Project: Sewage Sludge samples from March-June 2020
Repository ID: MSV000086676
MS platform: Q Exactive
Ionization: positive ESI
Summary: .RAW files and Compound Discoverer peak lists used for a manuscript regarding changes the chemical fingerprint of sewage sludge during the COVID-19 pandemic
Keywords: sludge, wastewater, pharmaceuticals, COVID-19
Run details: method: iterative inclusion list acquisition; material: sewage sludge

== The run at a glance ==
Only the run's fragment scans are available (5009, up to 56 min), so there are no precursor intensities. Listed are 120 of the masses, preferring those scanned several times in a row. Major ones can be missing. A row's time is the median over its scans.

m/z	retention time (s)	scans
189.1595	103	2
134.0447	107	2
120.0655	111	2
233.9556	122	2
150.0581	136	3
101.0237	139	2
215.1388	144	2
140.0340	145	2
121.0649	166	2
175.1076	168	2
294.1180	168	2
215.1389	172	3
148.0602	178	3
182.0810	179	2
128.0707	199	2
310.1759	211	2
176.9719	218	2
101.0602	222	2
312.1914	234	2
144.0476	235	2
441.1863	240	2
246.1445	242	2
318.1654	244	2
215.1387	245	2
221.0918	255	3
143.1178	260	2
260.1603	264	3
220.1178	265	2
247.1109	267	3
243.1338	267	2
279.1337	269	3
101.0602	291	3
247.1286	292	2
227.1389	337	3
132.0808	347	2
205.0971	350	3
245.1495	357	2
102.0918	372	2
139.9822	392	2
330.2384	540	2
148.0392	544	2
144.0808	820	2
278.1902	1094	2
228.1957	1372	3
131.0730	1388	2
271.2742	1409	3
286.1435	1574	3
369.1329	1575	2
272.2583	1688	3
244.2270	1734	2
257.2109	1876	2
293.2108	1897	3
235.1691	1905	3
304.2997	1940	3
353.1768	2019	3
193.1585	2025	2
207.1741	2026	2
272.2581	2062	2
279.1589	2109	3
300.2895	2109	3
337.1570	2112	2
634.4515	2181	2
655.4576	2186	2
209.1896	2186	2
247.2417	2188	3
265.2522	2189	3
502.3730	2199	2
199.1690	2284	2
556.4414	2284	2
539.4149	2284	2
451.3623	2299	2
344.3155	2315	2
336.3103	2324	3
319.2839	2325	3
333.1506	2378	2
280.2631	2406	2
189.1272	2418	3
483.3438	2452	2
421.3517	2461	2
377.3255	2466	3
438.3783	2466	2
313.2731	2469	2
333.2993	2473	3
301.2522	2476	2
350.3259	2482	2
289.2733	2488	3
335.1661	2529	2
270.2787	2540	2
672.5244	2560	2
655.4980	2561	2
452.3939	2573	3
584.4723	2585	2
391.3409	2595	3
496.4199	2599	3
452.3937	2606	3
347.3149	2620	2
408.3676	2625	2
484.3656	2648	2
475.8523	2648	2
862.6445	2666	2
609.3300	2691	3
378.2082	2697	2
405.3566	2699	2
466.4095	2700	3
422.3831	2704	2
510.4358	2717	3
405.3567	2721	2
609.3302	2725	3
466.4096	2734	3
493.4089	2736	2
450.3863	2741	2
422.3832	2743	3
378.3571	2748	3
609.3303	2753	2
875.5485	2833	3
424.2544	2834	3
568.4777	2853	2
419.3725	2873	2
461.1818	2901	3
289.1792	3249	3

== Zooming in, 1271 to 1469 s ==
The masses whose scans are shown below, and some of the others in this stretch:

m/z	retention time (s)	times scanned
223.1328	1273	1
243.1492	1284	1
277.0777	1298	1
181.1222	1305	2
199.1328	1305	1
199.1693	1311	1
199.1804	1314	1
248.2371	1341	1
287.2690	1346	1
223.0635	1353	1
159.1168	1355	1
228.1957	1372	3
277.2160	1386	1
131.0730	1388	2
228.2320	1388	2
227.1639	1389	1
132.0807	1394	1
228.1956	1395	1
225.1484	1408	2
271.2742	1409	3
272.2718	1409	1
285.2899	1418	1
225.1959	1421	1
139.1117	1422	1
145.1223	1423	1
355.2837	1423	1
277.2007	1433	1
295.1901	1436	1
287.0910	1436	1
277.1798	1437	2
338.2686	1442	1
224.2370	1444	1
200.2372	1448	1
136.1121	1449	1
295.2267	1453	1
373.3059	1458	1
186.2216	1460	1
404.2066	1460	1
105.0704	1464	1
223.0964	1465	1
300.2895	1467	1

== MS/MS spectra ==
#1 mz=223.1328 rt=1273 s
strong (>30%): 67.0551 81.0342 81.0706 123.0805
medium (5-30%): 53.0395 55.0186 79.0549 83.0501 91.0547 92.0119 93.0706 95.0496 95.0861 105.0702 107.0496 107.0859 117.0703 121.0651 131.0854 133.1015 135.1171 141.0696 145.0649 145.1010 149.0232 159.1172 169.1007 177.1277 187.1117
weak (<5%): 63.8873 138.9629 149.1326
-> Ion formula C13H19O3+; adduct and structure open. Confidence 1.00.
Peaks: m/z 187.1117 C13H15O+ (loss of 2 H2O); m/z 177.1277 C12H17O+ (loss of CH2O2); m/z 159.1172 C12H15+ (loss of CH2O2 + H2O); m/z 149.1326 C11H17+ (loss of C2H2O3); m/z 145.1010 C11H13+ (loss of C2H6O3); m/z 145.0649 C10H9O+; m/z 141.0696 C11H9+; m/z 135.1171 C10H15+ (loss of C3H4O3); m/z 133.1015 C10H13+ (loss of C3H6O3); m/z 131.0854 C10H11+ (loss of C3H8O3); m/z 123.0805 C8H11O+ (loss of C5H8O2); m/z 121.0651 C8H9O+ (loss of C5H10O2); m/z 117.0703 C9H9+ (loss of C4H10O3); m/z 107.0859 C8H11+ (loss of C5H8O3); m/z 107.0496 C7H7O+ (loss of C6H12O2); m/z 105.0702 C8H9+ (loss of C5H10O3); m/z 95.0861 C7H11+ (loss of C6H8O3); m/z 95.0496 C6H7O+ (loss of C7H12O2); m/z 93.0706 C7H9+ (loss of C6H10O3); m/z 91.0547 C7H7+ (loss of C6H12O3); m/z 83.0501 C5H7O+ (loss of C8H12O2); m/z 81.0706 C6H9+ (loss of C7H10O3); m/z 81.0342 C5H5O+ (loss of C8H14O2); m/z 79.0549 C6H7+ (loss of C7H12O3); m/z 67.0551 C5H7+ (loss of C8H12O3); m/z 55.0186 C3H3O+ (loss of C10H16O2); m/z 53.0395 C4H5+ (loss of C9H14O3)

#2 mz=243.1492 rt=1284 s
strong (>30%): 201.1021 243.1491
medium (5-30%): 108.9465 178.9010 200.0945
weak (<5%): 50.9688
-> C15H19N2O+; most likely C15H18N2O as [M+H]+. No structure assigned. Confidence 0.91.
Peaks: m/z 243.1491 C15H19N2O+ precursor; m/z 201.1021 C12H13N2O+ (loss of C3H6); m/z 200.0945 C12H12N2O+•

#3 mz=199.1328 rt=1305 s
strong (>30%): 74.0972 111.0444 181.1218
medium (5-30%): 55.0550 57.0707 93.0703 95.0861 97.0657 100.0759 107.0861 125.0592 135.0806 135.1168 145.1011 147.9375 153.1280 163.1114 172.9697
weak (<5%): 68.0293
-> C11H19O3+; most likely C11H18O3 as [M+H]+. No structure assigned. Confidence 0.96.
Peaks: m/z 163.1114 C11H15O+ (loss of 2 H2O); m/z 153.1280 C10H17O+ (loss of CH2O2); m/z 145.1011 C11H13+ (loss of 3 H2O); m/z 135.1168 C10H15+ (loss of CH2O2 + H2O); m/z 135.0806 C9H11O+; m/z 125.0592 C7H9O2+ (loss of C4H10O); m/z 111.0444 C6H7O2+ (loss of C5H12O); m/z 107.0861 C8H11+ (loss of C3H8O3); m/z 97.0657 C6H9O+ (loss of C5H10O2); m/z 95.0861 C7H11+ (loss of C4H8O3); m/z 93.0703 C7H9+ (loss of C4H10O3); m/z 57.0707 C4H9+ (loss of C7H10O3); m/z 55.0550 C4H7+ (loss of C7H12O3)

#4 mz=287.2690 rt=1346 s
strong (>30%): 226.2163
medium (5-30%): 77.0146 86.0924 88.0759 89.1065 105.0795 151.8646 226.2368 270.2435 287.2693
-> C16H35N2O2+; most likely C16H34N2O2 as [M+H]+. No structure assigned. Confidence 0.97.
Peaks: m/z 287.2693 C16H35N2O2+ precursor; m/z 270.2435 C16H32NO2+ (loss of NH3); m/z 226.2163 C14H28NO+ (loss of C2H7NO); m/z 88.0759 C4H10NO+ (loss of C12H25NO)
Structure candidates for C16H34N2O2 [M+H]+, most likely first: N-[2-(2-hydroxyethylamino)ethyl]dodecanamide, CCCCCCCCCCCC(=O)NCCNCCO: 0.23; something else: 0.77

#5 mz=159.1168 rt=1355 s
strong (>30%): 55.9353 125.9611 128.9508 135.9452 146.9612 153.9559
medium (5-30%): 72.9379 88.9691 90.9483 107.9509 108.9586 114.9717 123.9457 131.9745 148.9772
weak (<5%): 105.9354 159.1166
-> Reads as inorganic or metal-containing ion. Confidence 0.80.

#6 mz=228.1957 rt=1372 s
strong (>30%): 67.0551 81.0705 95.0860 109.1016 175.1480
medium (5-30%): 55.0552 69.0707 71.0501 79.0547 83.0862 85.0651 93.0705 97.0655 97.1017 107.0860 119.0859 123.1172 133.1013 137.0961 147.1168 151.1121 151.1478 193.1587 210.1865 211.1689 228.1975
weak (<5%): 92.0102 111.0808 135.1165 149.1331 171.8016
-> Ion formula C13H26NO2+; adduct and structure open. Confidence 1.00.
Peaks: m/z 228.1975 C13H26NO2+ precursor; m/z 211.1689 C13H23O2+ (loss of NH3); m/z 210.1865 C13H24NO+ (loss of H2O); m/z 193.1587 C13H21O+ (loss of H2O + NH3); m/z 175.1480 C13H19+ (loss of 2 H2O + NH3); m/z 151.1478 C11H19+ (loss of C2H7NO2); m/z 151.1121 C10H15O+; m/z 149.1331 C11H17+; m/z 147.1168 C11H15+; m/z 135.1165 C10H15+; m/z 133.1013 C10H13+; m/z 123.1172 C9H15+ (loss of C4H11NO2); m/z 119.0859 C9H11+; m/z 111.0808 C7H11O+ (loss of C6H15NO); m/z 109.1016 C8H13+ (loss of C5H13NO2); m/z 107.0860 C8H11+; m/z 97.1017 C7H13+ (loss of C6H13NO2); m/z 97.0655 C6H9O+ (loss of C7H17NO); m/z 95.0860 C7H11+ (loss of C6H15NO2); m/z 93.0705 C7H9+; m/z 85.0651 C5H9O+ (loss of C8H17NO); m/z 83.0862 C6H11+ (loss of C7H15NO2); m/z 81.0705 C6H9+ (loss of C7H17NO2); m/z 79.0547 C6H7+; m/z 71.0501 C4H7O+ (loss of C9H19NO); m/z 69.0707 C5H9+ (loss of C8H17NO2); m/z 67.0551 C5H7+ (loss of C8H19NO2); m/z 55.0552 C4H7+ (loss of C9H19NO2)

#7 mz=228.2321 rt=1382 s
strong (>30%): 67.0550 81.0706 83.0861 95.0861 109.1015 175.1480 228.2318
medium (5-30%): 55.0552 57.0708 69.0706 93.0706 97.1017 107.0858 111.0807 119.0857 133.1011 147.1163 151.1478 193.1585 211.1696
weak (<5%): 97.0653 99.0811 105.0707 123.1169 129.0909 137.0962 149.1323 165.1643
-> Ion formula C14H30NO+; adduct and structure open. Confidence 0.97.
Peaks: m/z 228.2318 C14H30NO+ precursor; m/z 165.1643 C12H21+; m/z 151.1478 C11H19+; m/z 123.1169 C9H15+; m/z 111.0807 C7H11O+; m/z 109.1015 C8H13+; m/z 107.0858 C8H11+; m/z 99.0811 C6H11O+ (loss of C8H19N); m/z 97.1017 C7H13+ (loss of C7H17NO); m/z 97.0653 C6H9O+; m/z 95.0861 C7H11+; m/z 93.0706 C7H9+; m/z 83.0861 C6H11+ (loss of C8H19NO); m/z 81.0706 C6H9+; m/z 69.0706 C5H9+ (loss of C9H21NO); m/z 67.0550 C5H7+; m/z 57.0708 C4H9+ (loss of C10H21NO); m/z 55.0552 C4H7+ (loss of C10H23NO)

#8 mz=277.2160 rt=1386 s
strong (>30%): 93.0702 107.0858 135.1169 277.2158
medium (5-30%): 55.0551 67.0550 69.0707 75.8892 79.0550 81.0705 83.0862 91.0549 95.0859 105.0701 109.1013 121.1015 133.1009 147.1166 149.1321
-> Ion formula C18H29O2+; adduct and structure open. Confidence 1.00.
Peaks: m/z 277.2158 C18H29O2+ precursor; m/z 149.1321 C11H17+ (loss of C7H12O2); m/z 147.1166 C11H15+ (loss of C7H14O2); m/z 135.1169 C10H15+ (loss of C8H14O2); m/z 133.1009 C10H13+ (loss of C8H16O2); m/z 121.1015 C9H13+ (loss of C9H16O2); m/z 109.1013 C8H13+ (loss of C10H16O2); m/z 107.0858 C8H11+ (loss of C10H18O2); m/z 105.0701 C8H9+ (loss of C10H20O2); m/z 95.0859 C7H11+ (loss of C11H18O2); m/z 93.0702 C7H9+ (loss of C11H20O2); m/z 91.0549 C7H7+ (loss of C11H22O2); m/z 83.0862 C6H11+ (loss of C12H18O2); m/z 81.0705 C6H9+ (loss of C12H20O2); m/z 79.0550 C6H7+ (loss of C12H22O2); m/z 69.0707 C5H9+; m/z 67.0550 C5H7+; m/z 55.0551 C4H7+

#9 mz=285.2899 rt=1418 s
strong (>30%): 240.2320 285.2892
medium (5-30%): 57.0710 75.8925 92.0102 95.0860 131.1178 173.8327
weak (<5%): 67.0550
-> C17H37N2O+; most likely C17H36N2O as [M+H]+. No structure assigned. Confidence 0.91.
Peaks: m/z 285.2892 C17H37N2O+ precursor; m/z 240.2320 C15H30NO+ (loss of C2H7N); m/z 131.1178 C6H15N2O+ (loss of C11H22); m/z 95.0860 C7H11+; m/z 67.0550 C5H7+; m/z 57.0710 C4H9+
Structure candidates for C17H36N2O [M+H]+, most likely first: N-[3-(Dimethylamino)propyl]dodecanamide, CCCCCCCCCCCC(=O)NCCCN(C)C: 0.11; something else: 0.89

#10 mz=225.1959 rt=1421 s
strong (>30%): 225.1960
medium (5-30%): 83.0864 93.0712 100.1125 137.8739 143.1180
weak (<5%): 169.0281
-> [M+H]+ of C13H24N2O: Dicyclohexylurea, O=C(NC1CCCCC1)NC1CCCCC1. Confidence 0.94.
Peaks: m/z 225.1960 C13H25N2O+ precursor; m/z 143.1180 C7H15N2O+ from *NC(=O)NC1CCCCC1; m/z 100.1125 C6H14N+ from *NC1CCCCC1; m/z 83.0864 C6H11+ from *C1CCCCC1
Structure candidates for C13H24N2O [M+H]+, most likely first: Dicyclohexylurea, O=C(NC1CCCCC1)NC1CCCCC1: 0.94; something else: 0.06

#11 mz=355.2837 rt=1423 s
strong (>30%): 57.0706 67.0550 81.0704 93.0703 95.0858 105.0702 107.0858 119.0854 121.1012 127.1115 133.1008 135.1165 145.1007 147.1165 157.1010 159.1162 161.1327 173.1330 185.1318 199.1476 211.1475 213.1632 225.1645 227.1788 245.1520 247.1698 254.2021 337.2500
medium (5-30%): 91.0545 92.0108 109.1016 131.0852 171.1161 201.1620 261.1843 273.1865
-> Ion formula C21H39O4+; adduct and structure open. Confidence 0.97.
Peaks: m/z 173.1330 C13H17+; m/z 161.1327 C12H17+; m/z 157.1010 C12H13+; m/z 147.1165 C11H15+; m/z 145.1007 C11H13+; m/z 135.1165 C10H15+; m/z 133.1008 C10H13+; m/z 131.0852 C10H11+; m/z 127.1115 C8H15O+; m/z 121.1012 C9H13+; m/z 119.0854 C9H11+; m/z 109.1016 C8H13+; m/z 107.0858 C8H11+; m/z 105.0702 C8H9+; m/z 95.0858 C7H11+; m/z 93.0703 C7H9+; m/z 91.0545 C7H7+; m/z 81.0704 C6H9+; m/z 67.0550 C5H7+; m/z 57.0706 C4H9+

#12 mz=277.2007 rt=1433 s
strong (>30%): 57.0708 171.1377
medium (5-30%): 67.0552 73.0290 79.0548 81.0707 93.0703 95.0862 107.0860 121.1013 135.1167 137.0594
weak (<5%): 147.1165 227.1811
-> C14H29O5+; most likely C14H28O5 as [M+H]+. No structure assigned. Confidence 0.98. Likely class: Fatty Acyls.
Peaks: m/z 171.1377 C10H19O2+ (loss of C4H10O3); m/z 147.1165 C11H15+; m/z 137.0594 C8H9O2+; m/z 135.1167 C10H15+; m/z 121.1013 C9H13+; m/z 107.0860 C8H11+; m/z 95.0862 C7H11+; m/z 93.0703 C7H9+; m/z 81.0707 C6H9+; m/z 79.0548 C6H7+; m/z 73.0290 C3H5O2+; m/z 67.0552 C5H7+; m/z 57.0708 C4H9+

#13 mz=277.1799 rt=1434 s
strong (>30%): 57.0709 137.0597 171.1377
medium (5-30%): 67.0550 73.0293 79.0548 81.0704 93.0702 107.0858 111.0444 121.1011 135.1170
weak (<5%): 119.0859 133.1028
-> Ion formula C17H25O3+; adduct and structure open. Confidence 0.99.
Peaks: m/z 171.1377 C10H19O2+ (loss of C7H6O); m/z 137.0597 C8H9O2+ (loss of C9H16O); m/z 135.1170 C10H15+ (loss of C7H10O3); m/z 121.1011 C9H13+ (loss of C8H12O3); m/z 119.0859 C9H11+ (loss of C8H14O3); m/z 111.0444 C6H7O2+ (loss of C11H18O); m/z 107.0858 C8H11+ (loss of C9H14O3); m/z 93.0702 C7H9+ (loss of C10H16O3); m/z 81.0704 C6H9+ (loss of C11H16O3); m/z 79.0548 C6H7+ (loss of C11H18O3); m/z 73.0293 C3H5O2+; m/z 67.0550 C5H7+; m/z 57.0709 C4H9+

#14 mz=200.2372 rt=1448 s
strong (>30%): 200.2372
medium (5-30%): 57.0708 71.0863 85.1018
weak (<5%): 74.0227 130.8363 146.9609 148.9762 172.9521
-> Ion formula C13H30N+; adduct and structure open. Confidence 1.00.
Peaks: m/z 200.2372 C13H30N+ precursor; m/z 85.1018 C6H13+ (loss of C7H17N); m/z 71.0863 C5H11+ (loss of C8H19N); m/z 57.0708 C4H9+ (loss of C9H21N)

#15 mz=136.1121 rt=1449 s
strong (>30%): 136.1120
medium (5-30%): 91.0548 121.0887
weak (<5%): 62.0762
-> Ion formula C9H14N+; adduct and structure open. Confidence 1.00.
Peaks: m/z 136.1120 C9H14N+ precursor; m/z 121.0887 C8H11N+•; m/z 91.0548 C7H7+ (loss of C2H7N)

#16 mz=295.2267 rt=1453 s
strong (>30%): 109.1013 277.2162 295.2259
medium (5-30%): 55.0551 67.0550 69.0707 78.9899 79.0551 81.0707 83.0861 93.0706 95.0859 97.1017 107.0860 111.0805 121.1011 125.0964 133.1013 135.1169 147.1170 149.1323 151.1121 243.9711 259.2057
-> Ion formula C18H31O3+; adduct and structure open. Confidence 1.00. Likely class: Fatty Acyls.
Peaks: m/z 295.2259 C18H31O3+ precursor; m/z 277.2162 C18H29O2+ (loss of H2O); m/z 259.2057 C18H27O+ (loss of 2 H2O); m/z 151.1121 C10H15O+ (loss of C8H16O2); m/z 149.1323 C11H17+ (loss of C7H14O3); m/z 147.1170 C11H15+ (loss of C7H16O3); m/z 135.1169 C10H15+ (loss of C8H16O3); m/z 133.1013 C10H13+ (loss of C8H18O3); m/z 125.0964 C8H13O+ (loss of C10H18O2); m/z 121.1011 C9H13+ (loss of C9H18O3); m/z 111.0805 C7H11O+ (loss of C11H20O2); m/z 109.1013 C8H13+ (loss of C10H18O3); m/z 107.0860 C8H11+ (loss of C10H20O3); m/z 97.1017 C7H13+ (loss of C11H18O3); m/z 95.0859 C7H11+; m/z 93.0706 C7H9+; m/z 83.0861 C6H11+; m/z 81.0707 C6H9+; m/z 79.0551 C6H7+; m/z 69.0707 C5H9+; m/z 67.0550 C5H7+; m/z 55.0551 C4H7+

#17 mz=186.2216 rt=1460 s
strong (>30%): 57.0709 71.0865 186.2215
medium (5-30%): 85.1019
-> Ion formula C12H28N+; adduct and structure open. Confidence 1.00.
Peaks: m/z 186.2215 C12H28N+ precursor; m/z 85.1019 C6H13+ (loss of C6H15N); m/z 71.0865 C5H11+ (loss of C7H17N); m/z 57.0709 C4H9+ (loss of C8H19N)

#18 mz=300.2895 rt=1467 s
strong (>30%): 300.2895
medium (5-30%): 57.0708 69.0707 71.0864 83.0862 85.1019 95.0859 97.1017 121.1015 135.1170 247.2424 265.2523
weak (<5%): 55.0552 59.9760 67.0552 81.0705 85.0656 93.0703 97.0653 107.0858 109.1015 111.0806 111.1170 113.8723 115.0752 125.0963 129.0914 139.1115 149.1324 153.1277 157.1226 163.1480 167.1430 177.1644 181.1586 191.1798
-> Ion formula C18H38NO2+; adduct and structure open. Confidence 1.00.
Peaks: m/z 300.2895 C18H38NO2+ precursor; m/z 247.2424 C18H31+ (loss of 2 H2O + NH3); m/z 163.1480 C12H19+; m/z 157.1226 C9H17O2+ (loss of C9H21N); m/z 153.1277 C10H17O+; m/z 149.1324 C11H17+; m/z 139.1115 C9H15O+; m/z 135.1170 C10H15+; m/z 129.0914 C7H13O2+ (loss of C11H25N); m/z 125.0963 C8H13O+; m/z 121.1015 C9H13+; m/z 115.0752 C6H11O2+ (loss of C12H27N); m/z 111.1170 C8H15+ (loss of C10H23NO2); m/z 111.0806 C7H11O+; m/z 109.1015 C8H13+; m/z 107.0858 C8H11+; m/z 97.1017 C7H13+; m/z 97.0653 C6H9O+; m/z 95.0859 C7H11+; m/z 93.0703 C7H9+; m/z 85.1019 C6H13+; m/z 85.0656 C5H9O+; m/z 83.0862 C6H11+; m/z 81.0705 C6H9+; m/z 71.0864 C5H11+; m/z 69.0707 C5H9+; m/z 67.0552 C5H7+; m/z 57.0708 C4H9+; m/z 55.0552 C4H7+

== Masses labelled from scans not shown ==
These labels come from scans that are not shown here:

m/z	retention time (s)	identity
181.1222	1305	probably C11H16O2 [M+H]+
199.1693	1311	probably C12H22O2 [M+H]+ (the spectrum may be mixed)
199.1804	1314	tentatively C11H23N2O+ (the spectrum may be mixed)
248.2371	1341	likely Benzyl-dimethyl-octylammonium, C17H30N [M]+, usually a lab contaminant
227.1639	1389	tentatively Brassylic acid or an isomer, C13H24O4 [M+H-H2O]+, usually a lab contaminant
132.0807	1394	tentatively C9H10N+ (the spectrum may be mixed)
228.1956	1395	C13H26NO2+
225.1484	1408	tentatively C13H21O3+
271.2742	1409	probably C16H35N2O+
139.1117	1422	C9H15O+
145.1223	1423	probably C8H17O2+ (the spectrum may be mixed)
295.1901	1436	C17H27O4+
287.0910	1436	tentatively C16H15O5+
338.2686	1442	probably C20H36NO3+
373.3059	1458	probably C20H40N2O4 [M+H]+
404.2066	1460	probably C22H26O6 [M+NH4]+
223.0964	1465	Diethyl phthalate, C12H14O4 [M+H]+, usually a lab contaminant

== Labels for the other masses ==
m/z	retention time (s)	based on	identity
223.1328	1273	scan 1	C13H19O3+
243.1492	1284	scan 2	probably C15H18N2O [M+H]+
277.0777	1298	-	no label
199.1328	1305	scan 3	probably C11H18O3 [M+H]+
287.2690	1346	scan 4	probably C16H34N2O2 [M+H]+
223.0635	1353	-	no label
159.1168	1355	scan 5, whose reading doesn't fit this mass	no label
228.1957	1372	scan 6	C13H26NO2+
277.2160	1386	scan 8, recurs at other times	C18H29O2+ (perhaps background, or a peak's tail)
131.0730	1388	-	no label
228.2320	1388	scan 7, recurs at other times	C14H30NO+ (perhaps background, or a peak's tail)
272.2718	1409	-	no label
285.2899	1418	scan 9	probably C17H36N2O [M+H]+
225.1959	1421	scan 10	Dicyclohexylurea, C13H24N2O [M+H]+, usually a lab contaminant
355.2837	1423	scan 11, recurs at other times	C21H39O4+ (perhaps background, or a peak's tail)
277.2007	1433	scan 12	probably C14H28O5 [M+H]+
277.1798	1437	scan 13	C17H25O3+
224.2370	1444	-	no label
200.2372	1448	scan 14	C13H30N+
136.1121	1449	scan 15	C9H14N+
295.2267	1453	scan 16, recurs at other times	C18H31O3+ (perhaps background, or a peak's tail)
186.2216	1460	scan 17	C12H28N+
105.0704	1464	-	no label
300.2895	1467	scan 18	C18H38NO2+